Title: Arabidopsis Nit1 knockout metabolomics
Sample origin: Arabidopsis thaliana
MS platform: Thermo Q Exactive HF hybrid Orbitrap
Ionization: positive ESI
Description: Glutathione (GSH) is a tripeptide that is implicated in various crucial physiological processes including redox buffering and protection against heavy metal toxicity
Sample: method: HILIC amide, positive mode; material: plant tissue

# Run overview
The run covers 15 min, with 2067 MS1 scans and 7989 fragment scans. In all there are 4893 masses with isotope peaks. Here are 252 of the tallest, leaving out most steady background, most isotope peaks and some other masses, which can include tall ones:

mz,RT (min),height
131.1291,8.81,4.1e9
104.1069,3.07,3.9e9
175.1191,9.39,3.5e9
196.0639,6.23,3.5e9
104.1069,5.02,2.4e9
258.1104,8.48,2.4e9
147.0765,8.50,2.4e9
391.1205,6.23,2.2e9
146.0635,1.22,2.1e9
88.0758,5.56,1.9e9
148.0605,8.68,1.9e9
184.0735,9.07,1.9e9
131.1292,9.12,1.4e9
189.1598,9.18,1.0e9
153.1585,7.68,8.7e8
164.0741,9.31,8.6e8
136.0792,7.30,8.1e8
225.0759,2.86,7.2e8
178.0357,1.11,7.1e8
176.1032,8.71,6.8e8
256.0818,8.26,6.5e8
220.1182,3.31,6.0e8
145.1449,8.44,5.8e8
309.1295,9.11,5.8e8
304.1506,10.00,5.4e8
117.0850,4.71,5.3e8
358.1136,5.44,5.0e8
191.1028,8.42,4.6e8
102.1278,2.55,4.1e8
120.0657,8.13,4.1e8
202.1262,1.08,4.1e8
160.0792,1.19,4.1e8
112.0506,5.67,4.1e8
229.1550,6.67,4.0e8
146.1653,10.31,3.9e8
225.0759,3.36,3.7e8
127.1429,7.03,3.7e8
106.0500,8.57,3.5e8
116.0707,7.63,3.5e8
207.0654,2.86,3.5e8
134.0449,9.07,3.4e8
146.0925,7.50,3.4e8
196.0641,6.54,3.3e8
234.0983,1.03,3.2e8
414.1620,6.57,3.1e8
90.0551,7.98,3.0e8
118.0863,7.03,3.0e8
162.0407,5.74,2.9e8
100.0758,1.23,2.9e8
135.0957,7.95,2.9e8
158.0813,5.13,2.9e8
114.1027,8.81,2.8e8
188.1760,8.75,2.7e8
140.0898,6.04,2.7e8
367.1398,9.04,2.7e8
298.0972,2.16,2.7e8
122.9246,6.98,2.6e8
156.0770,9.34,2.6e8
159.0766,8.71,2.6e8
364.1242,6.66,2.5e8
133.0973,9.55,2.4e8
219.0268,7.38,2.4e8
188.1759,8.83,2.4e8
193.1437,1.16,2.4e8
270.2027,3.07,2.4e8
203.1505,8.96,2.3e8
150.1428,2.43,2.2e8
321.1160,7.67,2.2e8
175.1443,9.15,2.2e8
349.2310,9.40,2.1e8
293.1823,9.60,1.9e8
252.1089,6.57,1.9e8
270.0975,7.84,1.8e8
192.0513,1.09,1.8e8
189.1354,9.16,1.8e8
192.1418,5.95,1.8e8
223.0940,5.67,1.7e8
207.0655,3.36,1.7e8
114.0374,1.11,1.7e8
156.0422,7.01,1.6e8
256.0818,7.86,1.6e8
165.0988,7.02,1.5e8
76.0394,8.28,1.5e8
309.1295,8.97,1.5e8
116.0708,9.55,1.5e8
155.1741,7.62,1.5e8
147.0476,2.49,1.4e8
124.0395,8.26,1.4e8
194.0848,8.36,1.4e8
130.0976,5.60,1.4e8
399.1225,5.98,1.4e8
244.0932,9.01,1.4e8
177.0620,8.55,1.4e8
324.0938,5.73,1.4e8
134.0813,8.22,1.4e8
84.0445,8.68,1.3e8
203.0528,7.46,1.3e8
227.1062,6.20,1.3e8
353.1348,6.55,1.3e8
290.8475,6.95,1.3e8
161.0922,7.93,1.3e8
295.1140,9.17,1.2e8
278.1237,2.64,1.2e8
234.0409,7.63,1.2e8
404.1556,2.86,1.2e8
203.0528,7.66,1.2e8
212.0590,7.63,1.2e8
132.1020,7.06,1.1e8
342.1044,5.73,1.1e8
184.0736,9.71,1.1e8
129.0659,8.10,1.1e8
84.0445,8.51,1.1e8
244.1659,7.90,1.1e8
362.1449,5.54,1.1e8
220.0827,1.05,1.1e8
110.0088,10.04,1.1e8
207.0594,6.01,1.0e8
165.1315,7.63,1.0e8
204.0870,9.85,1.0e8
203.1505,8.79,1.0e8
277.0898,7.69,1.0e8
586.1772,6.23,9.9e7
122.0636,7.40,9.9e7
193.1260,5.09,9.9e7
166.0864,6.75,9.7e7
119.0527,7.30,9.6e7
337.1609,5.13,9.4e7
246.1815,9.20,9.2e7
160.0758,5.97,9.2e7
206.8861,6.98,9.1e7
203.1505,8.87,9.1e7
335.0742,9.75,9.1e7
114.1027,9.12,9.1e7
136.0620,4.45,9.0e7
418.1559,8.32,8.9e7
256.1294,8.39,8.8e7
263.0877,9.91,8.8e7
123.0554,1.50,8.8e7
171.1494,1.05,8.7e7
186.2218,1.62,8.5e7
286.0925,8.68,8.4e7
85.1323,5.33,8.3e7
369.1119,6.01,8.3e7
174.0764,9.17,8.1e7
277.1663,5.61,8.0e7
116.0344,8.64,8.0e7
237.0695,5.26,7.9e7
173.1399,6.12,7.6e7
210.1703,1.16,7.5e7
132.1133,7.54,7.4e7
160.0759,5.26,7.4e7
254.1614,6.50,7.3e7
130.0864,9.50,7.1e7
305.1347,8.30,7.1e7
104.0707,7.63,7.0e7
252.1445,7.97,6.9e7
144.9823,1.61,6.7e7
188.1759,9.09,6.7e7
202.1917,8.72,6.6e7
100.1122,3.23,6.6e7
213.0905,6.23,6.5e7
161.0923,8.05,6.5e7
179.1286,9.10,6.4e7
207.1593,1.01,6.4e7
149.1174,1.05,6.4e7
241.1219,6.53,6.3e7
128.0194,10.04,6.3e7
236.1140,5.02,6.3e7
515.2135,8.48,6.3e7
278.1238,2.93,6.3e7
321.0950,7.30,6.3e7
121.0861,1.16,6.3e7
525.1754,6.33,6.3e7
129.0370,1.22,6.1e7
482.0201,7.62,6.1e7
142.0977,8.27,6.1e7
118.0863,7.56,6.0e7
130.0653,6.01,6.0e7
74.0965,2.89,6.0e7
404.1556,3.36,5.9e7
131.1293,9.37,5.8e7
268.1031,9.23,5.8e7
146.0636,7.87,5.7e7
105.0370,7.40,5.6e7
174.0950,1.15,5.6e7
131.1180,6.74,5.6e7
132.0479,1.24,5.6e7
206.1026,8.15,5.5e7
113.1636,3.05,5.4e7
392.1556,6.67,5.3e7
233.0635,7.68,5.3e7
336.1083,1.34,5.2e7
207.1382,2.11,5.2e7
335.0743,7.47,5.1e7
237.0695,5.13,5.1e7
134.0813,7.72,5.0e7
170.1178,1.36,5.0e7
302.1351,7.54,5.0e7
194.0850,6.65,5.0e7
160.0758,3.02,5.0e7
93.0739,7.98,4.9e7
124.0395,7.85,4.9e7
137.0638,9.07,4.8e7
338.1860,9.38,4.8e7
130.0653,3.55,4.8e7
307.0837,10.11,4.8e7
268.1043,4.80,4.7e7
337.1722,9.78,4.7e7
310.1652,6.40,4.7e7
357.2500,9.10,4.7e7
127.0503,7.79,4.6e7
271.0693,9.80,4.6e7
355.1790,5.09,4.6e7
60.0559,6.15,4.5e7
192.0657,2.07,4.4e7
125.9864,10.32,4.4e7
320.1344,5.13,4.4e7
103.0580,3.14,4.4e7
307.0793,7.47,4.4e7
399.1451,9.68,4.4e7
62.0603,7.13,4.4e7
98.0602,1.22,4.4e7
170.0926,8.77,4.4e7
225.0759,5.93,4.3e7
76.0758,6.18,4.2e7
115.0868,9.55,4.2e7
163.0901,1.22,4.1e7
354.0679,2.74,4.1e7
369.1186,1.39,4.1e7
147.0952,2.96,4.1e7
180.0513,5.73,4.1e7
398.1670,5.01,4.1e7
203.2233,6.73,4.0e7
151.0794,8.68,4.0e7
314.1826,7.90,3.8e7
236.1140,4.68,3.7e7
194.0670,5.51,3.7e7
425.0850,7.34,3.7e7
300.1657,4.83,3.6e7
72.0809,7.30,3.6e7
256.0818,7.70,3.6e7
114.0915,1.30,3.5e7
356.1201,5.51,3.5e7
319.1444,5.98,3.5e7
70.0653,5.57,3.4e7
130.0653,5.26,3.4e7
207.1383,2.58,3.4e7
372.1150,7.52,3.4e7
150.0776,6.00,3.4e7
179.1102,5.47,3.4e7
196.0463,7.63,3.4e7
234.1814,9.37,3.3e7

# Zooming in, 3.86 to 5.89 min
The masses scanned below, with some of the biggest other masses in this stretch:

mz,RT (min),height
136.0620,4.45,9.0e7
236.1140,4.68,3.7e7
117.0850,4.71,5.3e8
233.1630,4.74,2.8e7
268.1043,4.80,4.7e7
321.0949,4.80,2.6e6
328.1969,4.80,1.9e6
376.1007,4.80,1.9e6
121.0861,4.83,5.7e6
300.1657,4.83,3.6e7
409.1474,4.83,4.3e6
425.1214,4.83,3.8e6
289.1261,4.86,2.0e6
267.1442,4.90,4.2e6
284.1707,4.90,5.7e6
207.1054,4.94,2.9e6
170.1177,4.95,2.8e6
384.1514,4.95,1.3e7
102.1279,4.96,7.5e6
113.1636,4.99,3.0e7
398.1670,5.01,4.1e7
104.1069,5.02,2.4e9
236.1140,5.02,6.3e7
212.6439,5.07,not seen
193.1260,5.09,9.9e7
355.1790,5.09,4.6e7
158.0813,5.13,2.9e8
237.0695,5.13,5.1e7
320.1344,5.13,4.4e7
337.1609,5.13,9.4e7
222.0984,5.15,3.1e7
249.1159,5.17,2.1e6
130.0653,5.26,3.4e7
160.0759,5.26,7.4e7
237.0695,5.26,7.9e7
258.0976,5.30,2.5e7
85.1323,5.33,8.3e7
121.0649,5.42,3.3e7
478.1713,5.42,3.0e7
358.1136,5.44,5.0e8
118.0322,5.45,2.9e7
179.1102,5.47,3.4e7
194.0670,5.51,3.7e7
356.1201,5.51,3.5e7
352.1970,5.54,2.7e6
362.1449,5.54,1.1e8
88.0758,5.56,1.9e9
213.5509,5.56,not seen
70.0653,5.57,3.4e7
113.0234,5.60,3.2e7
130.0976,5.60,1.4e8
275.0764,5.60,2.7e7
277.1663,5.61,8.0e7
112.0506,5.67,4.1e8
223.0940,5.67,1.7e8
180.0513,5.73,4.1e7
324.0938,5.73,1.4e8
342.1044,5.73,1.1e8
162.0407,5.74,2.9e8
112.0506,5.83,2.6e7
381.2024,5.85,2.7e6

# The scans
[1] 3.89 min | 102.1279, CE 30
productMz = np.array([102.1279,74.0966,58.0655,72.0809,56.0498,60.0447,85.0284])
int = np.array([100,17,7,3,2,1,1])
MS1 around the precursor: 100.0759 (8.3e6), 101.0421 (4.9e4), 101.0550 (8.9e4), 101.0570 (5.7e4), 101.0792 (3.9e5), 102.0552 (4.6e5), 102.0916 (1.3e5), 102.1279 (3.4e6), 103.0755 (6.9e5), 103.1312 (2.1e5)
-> Likely formula C6H15N ([M+H]+, ion C6H16N+). Confidence 0.92.
Fragment ions:
102.1279: C6H16N+ (precursor)
74.0966: C4H12N+ (loss of C2H4)
72.0809: C4H10N+ (loss of C2H6)
58.0655: C3H8N+ (loss of C3H8)
Possible structures for C6H15N [M+H]+ (probability):
Triethylamine, CCN(CC)CC 57%
something else 43%

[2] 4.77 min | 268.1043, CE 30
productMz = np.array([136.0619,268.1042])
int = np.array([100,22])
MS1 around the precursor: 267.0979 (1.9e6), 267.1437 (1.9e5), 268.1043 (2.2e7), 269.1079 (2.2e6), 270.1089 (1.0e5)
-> [M+H]+ of C10H13N5O4; best candidate, uncertain: Adenosine, Nc1ncnc2c1ncn2C1OC(CO)C(O)C1O. This scan alone may not settle the call. Confidence 0.68.
Fragment ions:
268.1042: C10H14N5O4+ (precursor)
136.0619: C5H6N5+
Possible structures for C10H13N5O4 [M+H]+ (probability):
Adenosine, Nc1ncnc2c1ncn2C1OC(CO)C(O)C1O 68%
something else 32%

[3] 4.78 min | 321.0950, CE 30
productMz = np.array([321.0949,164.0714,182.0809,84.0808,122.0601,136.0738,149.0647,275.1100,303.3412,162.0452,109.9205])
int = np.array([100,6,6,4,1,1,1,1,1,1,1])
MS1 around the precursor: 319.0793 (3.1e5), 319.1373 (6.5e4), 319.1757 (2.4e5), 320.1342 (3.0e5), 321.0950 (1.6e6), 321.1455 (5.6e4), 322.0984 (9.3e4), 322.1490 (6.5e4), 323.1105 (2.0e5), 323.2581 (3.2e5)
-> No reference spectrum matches. Formula: undetermined. Low-mass fragments fit 122.0601 C7H8NO+, 84.0808 C5H10N+.

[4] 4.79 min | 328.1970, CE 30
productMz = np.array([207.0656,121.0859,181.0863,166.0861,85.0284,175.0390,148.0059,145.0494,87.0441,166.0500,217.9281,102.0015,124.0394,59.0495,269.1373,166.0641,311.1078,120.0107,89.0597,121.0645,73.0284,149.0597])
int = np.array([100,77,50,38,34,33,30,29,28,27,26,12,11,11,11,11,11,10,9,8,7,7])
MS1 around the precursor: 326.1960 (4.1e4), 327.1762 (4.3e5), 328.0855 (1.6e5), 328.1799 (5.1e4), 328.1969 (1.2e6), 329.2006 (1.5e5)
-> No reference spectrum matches. Formula: undetermined. Low-mass fragments fit 124.0394 C6H6NO2+, 121.0859 C5H13O3+, 121.0645 C8H9O+, 89.0597 C4H9O2+, 87.0441 C4H7O2+, 85.0284 C4H5O2+, 73.0284 C3H5O2+, 59.0495 C3H7O+.

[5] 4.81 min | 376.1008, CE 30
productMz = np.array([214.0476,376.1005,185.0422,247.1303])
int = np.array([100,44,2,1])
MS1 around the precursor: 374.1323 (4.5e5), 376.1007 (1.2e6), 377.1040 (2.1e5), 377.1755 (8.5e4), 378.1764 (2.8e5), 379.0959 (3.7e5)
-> Likely formula C16H19NO8 ([M+Na]+, ion C16H19NNaO8+). Confidence 0.78.
Fragment ions:
376.1005: C16H19NNaO8+ (precursor)
214.0476: C10H9NNaO3+
Possible structures for C16H19NO8 [M+Na]+ (probability):
2-oxindole-3-acetyl-glucose, O=C(CC1C(=O)Nc2ccccc21)OC1OC(CO)C(O)C(O)C1O 25%
something else 75%

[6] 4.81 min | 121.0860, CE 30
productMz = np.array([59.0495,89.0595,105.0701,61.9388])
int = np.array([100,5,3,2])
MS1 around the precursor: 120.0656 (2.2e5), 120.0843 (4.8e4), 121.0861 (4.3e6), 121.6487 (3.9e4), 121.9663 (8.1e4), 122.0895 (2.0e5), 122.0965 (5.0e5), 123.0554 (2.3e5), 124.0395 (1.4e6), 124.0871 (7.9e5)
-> [M+H]+ of C5H12O3; best candidate, uncertain: 2-(2-Methoxyethoxy)ethanol, COCCOCCO. Confidence 0.64. Class: Organooxygen compounds.
Fragment ions:
89.0595: C4H9O2+ (loss of CH4O)
59.0495: C3H7O+ (loss of C2H6O2)
Possible structures for C5H12O3 [M+H]+ (probability):
2-(2-Methoxyethoxy)ethanol, COCCOCCO 64%
something else 36%

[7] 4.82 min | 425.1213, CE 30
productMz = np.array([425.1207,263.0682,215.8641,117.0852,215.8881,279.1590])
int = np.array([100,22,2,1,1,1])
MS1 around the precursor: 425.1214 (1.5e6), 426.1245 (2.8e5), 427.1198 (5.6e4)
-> Composition C21H22NaO8+; not identified further. This scan alone may not settle the call. Confidence 0.90.
Fragment ions:
425.1207: C21H22NaO8+ (precursor)
263.0682: C15H12NaO3+

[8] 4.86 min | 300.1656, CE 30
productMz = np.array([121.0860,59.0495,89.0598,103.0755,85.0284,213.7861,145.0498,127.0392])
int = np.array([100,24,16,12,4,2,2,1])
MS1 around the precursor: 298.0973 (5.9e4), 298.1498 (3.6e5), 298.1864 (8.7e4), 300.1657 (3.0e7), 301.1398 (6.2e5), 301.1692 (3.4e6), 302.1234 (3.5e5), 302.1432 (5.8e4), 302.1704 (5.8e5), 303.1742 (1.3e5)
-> Composition C11H26NO8+; not identified further. Confidence 1.00.
Fragment ions:
121.0860: C5H13O3+
103.0755: C5H11O2+
89.0598: C4H9O2+
59.0495: C3H7O+

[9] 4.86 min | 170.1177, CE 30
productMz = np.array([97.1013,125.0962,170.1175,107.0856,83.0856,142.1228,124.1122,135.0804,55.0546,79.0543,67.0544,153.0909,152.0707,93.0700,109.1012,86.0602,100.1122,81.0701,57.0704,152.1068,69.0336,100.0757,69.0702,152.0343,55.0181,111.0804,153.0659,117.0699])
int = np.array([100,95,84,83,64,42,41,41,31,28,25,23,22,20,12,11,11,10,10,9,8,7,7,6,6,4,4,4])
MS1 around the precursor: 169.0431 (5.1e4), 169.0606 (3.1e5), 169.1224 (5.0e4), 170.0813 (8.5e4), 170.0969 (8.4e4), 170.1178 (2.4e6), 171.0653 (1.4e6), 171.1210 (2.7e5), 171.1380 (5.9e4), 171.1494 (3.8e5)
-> Composition C9H16NO2+; not identified further. Confidence 1.00.
Fragment ions:
170.1175: C9H16NO2+ (precursor)
153.0909: C9H13O2+ (loss of NH3)
152.1068: C9H14NO+ (loss of H2O)
142.1228: C8H16NO+ (loss of CO)
135.0804: C9H11O+ (loss of H2O + NH3)
125.0962: C8H13O+ (loss of CH3NO)
124.1122: C8H14N+ (loss of CH2O2)
111.0804: C7H11O+ (loss of C2H5NO)
109.1012: C8H13+ (loss of CH3NO2)
107.0856: C8H11+ (loss of CH5NO2)
100.1122: C6H14N+ (loss of C3H2O2)
100.0757: C5H10NO+ (loss of C4H6O)
97.1013: C7H13+ (loss of C2H3NO2)
93.0700: C7H9+ (loss of C2H7NO2)
86.0602: C4H8NO+ (loss of C5H8O)
83.0856: C6H11+ (loss of C3H5NO2)
81.0701: C6H9+ (loss of C3H7NO2)
79.0543: C6H7+ (loss of C3H9NO2)
69.0702: C5H9+
69.0336: C4H5O+
67.0544: C5H7+
57.0704: C4H9+
55.0546: C4H7+
55.0181: C3H3O+

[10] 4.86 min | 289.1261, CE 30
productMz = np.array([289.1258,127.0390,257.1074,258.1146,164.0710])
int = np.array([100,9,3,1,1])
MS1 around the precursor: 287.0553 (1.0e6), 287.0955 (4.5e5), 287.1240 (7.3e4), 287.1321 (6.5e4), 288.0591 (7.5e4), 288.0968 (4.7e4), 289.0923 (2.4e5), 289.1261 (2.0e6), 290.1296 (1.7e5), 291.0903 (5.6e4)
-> Likely formula C11H22O7 ([M+Na]+, ion C11H22NaO7+). This ion alone may not settle the call. Confidence 0.92.
Fragment ions:
289.1258: C11H22NaO7+ (precursor)
127.0390: C6H7O3+

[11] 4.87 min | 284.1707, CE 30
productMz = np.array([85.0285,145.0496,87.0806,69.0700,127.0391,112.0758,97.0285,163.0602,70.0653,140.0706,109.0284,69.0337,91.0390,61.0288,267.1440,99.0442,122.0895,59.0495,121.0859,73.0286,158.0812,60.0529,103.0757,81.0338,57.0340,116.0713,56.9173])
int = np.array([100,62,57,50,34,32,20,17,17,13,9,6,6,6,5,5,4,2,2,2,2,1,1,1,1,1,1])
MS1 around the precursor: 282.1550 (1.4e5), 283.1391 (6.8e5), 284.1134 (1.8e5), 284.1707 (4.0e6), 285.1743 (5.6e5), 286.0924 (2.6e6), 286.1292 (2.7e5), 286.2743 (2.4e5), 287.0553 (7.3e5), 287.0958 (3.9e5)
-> Composition C11H26NO7+; not identified further. Confidence 1.00.
Fragment ions:
267.1440: C11H23O7+ (loss of NH3)
145.0496: C6H9O4+
127.0391: C6H7O3+
109.0284: C6H5O2+
99.0442: C5H7O2+
97.0285: C5H5O2+
91.0390: C3H7O3+
87.0806: C5H11O+
85.0285: C4H5O2+
69.0700: C5H9+
69.0337: C4H5O+
61.0288: C2H5O2+

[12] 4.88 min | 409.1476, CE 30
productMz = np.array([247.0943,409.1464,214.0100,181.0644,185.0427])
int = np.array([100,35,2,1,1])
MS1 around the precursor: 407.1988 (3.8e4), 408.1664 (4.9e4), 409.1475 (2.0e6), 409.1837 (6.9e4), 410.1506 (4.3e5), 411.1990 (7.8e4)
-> Composition C18H26NaO9+; not identified further. Confidence 0.92.
Fragment ions:
409.1464: C18H26NaO9+ (precursor)
247.0943: C12H16NaO4+

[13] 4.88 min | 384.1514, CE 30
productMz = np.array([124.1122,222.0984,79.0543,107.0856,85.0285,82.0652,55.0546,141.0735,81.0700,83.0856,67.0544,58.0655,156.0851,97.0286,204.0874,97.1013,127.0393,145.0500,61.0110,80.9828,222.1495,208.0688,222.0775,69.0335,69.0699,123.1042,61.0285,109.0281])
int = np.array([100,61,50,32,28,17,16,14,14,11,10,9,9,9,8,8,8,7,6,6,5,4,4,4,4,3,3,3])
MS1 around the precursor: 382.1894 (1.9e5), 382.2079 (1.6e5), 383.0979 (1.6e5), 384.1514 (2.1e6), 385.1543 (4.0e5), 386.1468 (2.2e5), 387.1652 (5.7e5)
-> Likely formula C15H29NO6S2 ([M+H]+, ion C15H30NO6S2+). Confidence 0.96.
Fragment ions:
222.1495: C13H20NO2+
222.0984: C9H20NOS2+
204.0874: C9H18NS2+
156.0851: C8H14NS+
145.0500: C6H9O4+
141.0735: C8H13S+
127.0393: C6H7O3+
124.1122: C8H14N+
107.0856: C8H11+
97.1013: C7H13+
97.0286: C5H5O2+
85.0285: C4H5O2+
83.0856: C6H11+
82.0652: C5H8N+
81.0700: C6H9+
79.0543: C6H7+
67.0544: C5H7+
61.0110: C2H5S+
58.0655: C3H8N+
55.0546: C4H7+
Possible structures for C15H29NO6S2 [M+H]+ (probability):
CSCCCCCCCC(=NO)SC1OC(CO)C(O)C(O)C1O 50%
something else 50%

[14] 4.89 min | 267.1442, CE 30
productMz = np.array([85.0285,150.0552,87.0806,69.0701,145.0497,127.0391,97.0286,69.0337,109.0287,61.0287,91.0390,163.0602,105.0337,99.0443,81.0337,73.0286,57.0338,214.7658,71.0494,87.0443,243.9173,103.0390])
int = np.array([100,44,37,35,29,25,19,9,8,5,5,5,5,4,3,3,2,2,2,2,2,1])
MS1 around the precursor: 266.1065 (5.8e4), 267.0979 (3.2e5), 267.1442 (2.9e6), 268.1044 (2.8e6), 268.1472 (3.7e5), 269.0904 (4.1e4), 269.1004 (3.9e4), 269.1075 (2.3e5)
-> Likely formula C11H22O7 ([M+H]+, ion C11H23O7+). Confidence 0.99.
Fragment ions:
163.0602: C6H11O5+
145.0497: C6H9O4+
127.0391: C6H7O3+
109.0287: C6H5O2+
105.0337: C7H5O+
97.0286: C5H5O2+
91.0390: C3H7O3+
87.0806: C5H11O+
85.0285: C4H5O2+
69.0701: C5H9+
69.0337: C4H5O+
61.0287: C2H5O2+

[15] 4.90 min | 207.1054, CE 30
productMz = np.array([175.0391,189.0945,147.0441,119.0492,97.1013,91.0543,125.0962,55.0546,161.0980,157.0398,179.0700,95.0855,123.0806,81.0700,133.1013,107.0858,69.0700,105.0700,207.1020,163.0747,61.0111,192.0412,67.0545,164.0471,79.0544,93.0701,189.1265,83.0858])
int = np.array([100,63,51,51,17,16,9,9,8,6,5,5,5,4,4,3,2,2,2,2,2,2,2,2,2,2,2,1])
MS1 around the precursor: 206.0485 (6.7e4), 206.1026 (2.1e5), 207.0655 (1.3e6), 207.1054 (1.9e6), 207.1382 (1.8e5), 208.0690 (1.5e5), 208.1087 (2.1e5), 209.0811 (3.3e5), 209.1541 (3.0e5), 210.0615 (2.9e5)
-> Likely formula C9H18O3S ([M+H]+, ion C9H19O3S+). Much of the strong signal is not assigned to this ion.

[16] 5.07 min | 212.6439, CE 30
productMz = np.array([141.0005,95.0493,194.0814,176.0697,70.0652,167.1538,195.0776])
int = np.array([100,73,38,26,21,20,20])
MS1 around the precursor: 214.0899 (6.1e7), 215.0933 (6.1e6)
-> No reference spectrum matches. Formula: undetermined.

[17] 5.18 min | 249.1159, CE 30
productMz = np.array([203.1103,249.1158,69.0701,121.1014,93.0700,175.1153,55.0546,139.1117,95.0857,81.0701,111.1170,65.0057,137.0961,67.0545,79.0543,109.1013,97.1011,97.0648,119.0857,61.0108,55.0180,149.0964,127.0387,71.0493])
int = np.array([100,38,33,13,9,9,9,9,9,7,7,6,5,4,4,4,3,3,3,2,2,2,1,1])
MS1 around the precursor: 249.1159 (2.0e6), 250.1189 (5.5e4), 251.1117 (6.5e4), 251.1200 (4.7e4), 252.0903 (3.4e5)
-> Likely formula C11H20O4S ([M+H]+, ion C11H21O4S+). Confidence 0.89.
Fragment ions:
249.1158: C11H21O4S+ (precursor)
203.1103: C10H19O2S+ (loss of CH2O2)
175.1153: C9H19OS+ (loss of C2H2O3)
139.1117: C9H15O+
137.0961: C9H13O+
121.1014: C9H13+
111.1170: C8H15+
109.1013: C8H13+
95.0857: C7H11+
93.0700: C7H9+
81.0701: C6H9+
79.0543: C6H7+
69.0701: C5H9+
67.0545: C5H7+
65.0057: CH5OS+
55.0546: C4H7+

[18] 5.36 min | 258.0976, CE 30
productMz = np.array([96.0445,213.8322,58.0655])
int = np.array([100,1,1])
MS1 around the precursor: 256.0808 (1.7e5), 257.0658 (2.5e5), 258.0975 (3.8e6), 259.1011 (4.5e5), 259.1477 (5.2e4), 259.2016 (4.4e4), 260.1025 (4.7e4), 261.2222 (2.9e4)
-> Composition C11H16NO6+; not identified further. Confidence 0.93.
Fragment ions:
96.0445: C5H6NO+

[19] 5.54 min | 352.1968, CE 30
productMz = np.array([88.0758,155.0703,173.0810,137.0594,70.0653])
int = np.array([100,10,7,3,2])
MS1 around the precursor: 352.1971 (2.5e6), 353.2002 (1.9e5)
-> Composition C15H30NO8+; not identified further. Confidence 0.96.
Fragment ions:
173.0810: C8H13O4+
155.0703: C8H11O3+
88.0758: C4H10NO+

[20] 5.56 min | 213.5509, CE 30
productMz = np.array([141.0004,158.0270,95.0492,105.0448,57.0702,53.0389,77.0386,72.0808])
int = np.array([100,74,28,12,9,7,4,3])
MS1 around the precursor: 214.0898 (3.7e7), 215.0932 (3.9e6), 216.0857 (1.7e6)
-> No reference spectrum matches. Formula: undetermined.

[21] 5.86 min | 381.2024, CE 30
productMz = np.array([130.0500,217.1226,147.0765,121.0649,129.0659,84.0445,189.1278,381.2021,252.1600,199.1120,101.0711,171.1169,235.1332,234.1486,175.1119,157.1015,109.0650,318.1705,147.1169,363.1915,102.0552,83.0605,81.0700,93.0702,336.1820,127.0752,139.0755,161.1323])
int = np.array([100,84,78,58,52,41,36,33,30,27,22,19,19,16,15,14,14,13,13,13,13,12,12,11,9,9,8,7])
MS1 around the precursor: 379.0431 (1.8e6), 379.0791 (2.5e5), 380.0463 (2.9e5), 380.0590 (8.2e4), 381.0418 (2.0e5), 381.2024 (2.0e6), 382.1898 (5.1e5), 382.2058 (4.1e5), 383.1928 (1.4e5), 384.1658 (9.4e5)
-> Likely formula C19H28N2O6 ([M+H]+, ion C19H29N2O6+). Confidence 0.76.
Fragment ions:
381.2021: C19H29N2O6+ (precursor)
363.1915: C19H27N2O5+ (loss of H2O)
318.1705: C18H24NO4+ (loss of CH5NO2)
252.1600: C14H22NO3+
235.1332: C14H19O3+
234.1486: C14H20NO2+
217.1226: C14H17O2+
199.1120: C14H15O+
189.1278: C13H17O+
175.1119: C12H15O+
171.1169: C13H15+
161.1323: C12H17+
157.1015: C12H13+
147.1169: C11H15+
147.0765: C5H11N2O3+
139.0755: C8H11O2+
130.0500: C5H8NO3+
129.0659: C5H9N2O2+
127.0752: C7H11O2+
121.0649: C8H9O+
109.0650: C7H9O+
102.0552: C4H8NO2+
101.0711: C4H9N2O+
93.0702: C7H9+
84.0445: C4H6NO+
83.0605: C4H7N2+
81.0700: C6H9+

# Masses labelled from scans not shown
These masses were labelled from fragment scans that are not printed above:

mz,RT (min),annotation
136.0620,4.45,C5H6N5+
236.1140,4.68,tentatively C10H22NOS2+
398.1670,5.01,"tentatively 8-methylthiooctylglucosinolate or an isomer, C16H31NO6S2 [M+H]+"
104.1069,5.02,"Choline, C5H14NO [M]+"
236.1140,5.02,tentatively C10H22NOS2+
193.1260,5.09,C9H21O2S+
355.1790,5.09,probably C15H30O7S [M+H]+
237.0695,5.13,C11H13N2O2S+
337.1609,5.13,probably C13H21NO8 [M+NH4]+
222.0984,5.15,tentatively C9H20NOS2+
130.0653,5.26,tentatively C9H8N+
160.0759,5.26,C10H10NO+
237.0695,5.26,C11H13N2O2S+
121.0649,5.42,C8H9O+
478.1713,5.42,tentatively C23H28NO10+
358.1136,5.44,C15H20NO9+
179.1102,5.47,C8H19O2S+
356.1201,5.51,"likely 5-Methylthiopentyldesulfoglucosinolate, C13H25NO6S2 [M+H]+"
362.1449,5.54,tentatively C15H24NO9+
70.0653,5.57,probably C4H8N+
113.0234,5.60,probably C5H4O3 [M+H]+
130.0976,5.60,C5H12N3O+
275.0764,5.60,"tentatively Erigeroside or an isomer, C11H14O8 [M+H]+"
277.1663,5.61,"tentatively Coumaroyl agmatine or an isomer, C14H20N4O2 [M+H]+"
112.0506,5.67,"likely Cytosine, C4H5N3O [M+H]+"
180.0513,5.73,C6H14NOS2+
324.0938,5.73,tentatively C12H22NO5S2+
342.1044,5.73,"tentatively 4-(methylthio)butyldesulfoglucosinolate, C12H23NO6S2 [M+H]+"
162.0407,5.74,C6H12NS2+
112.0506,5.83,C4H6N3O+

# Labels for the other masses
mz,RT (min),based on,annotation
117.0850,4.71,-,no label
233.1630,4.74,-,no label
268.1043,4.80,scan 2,"tentatively Adenosine, C10H13N5O4 [M+H]+"
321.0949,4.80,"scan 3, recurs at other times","no label (perhaps background, or a peak's tail)"
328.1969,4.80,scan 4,no label
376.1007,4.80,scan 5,probably C16H19NO8 [M+Na]+
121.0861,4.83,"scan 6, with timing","tentatively 2-(2-Methoxyethoxy)ethanol, C5H12O3 [M+H]+, usually a lab contaminant, though it may just be an in-source fragment of the molecule that gives 300.1657 (C11H26NO8+)"
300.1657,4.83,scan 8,C11H26NO8+
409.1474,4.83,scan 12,C18H26NaO9+
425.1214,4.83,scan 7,probably C21H22NaO8+
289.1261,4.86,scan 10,probably C11H22O7 [M+Na]+
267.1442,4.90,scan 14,probably C11H22O7 [M+H]+
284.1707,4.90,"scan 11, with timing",probably [M+NH4]+ of the molecule that gives 267.1442 (C11H22O7)
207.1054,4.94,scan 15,probably C9H18O3S [M+H]+ (the spectrum may be mixed)
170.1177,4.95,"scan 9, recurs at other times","C9H16NO2+ (perhaps background, or a peak's tail)"
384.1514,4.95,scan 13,probably C15H29NO6S2 [M+H]+
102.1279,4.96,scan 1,probably C6H15N [M+H]+
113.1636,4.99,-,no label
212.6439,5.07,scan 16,no label
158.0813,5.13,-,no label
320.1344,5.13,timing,probably [M+H]+ of the molecule that gives 337.1609 (C13H21NO8)
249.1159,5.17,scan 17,probably C11H20O4S [M+H]+
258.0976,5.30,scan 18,C11H16NO6+
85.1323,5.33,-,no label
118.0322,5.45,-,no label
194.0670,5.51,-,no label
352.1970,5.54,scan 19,C15H30NO8+
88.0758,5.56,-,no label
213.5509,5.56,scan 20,no label
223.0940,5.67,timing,probably [2M+H]+ of the molecule that gives 112.0506 (likely Cytosine)
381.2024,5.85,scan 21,probably C19H28N2O6 [M+H]+

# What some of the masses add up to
- At 4.90 min, 2 masses probably come from one molecule, C11H22O7: 267.1442 [M+H]+ and 284.1707 [M+NH4]+.
- At 5.13 min, 2 masses probably come from one molecule, C13H21NO8: 337.1609 [M+NH4]+ and 320.1344 [M+H]+.
- At 5.67 min, 2 masses probably come from one molecule, likely Cytosine (C4H5N3O): 112.0506 [M+H]+ and 223.0940 [2M+H]+.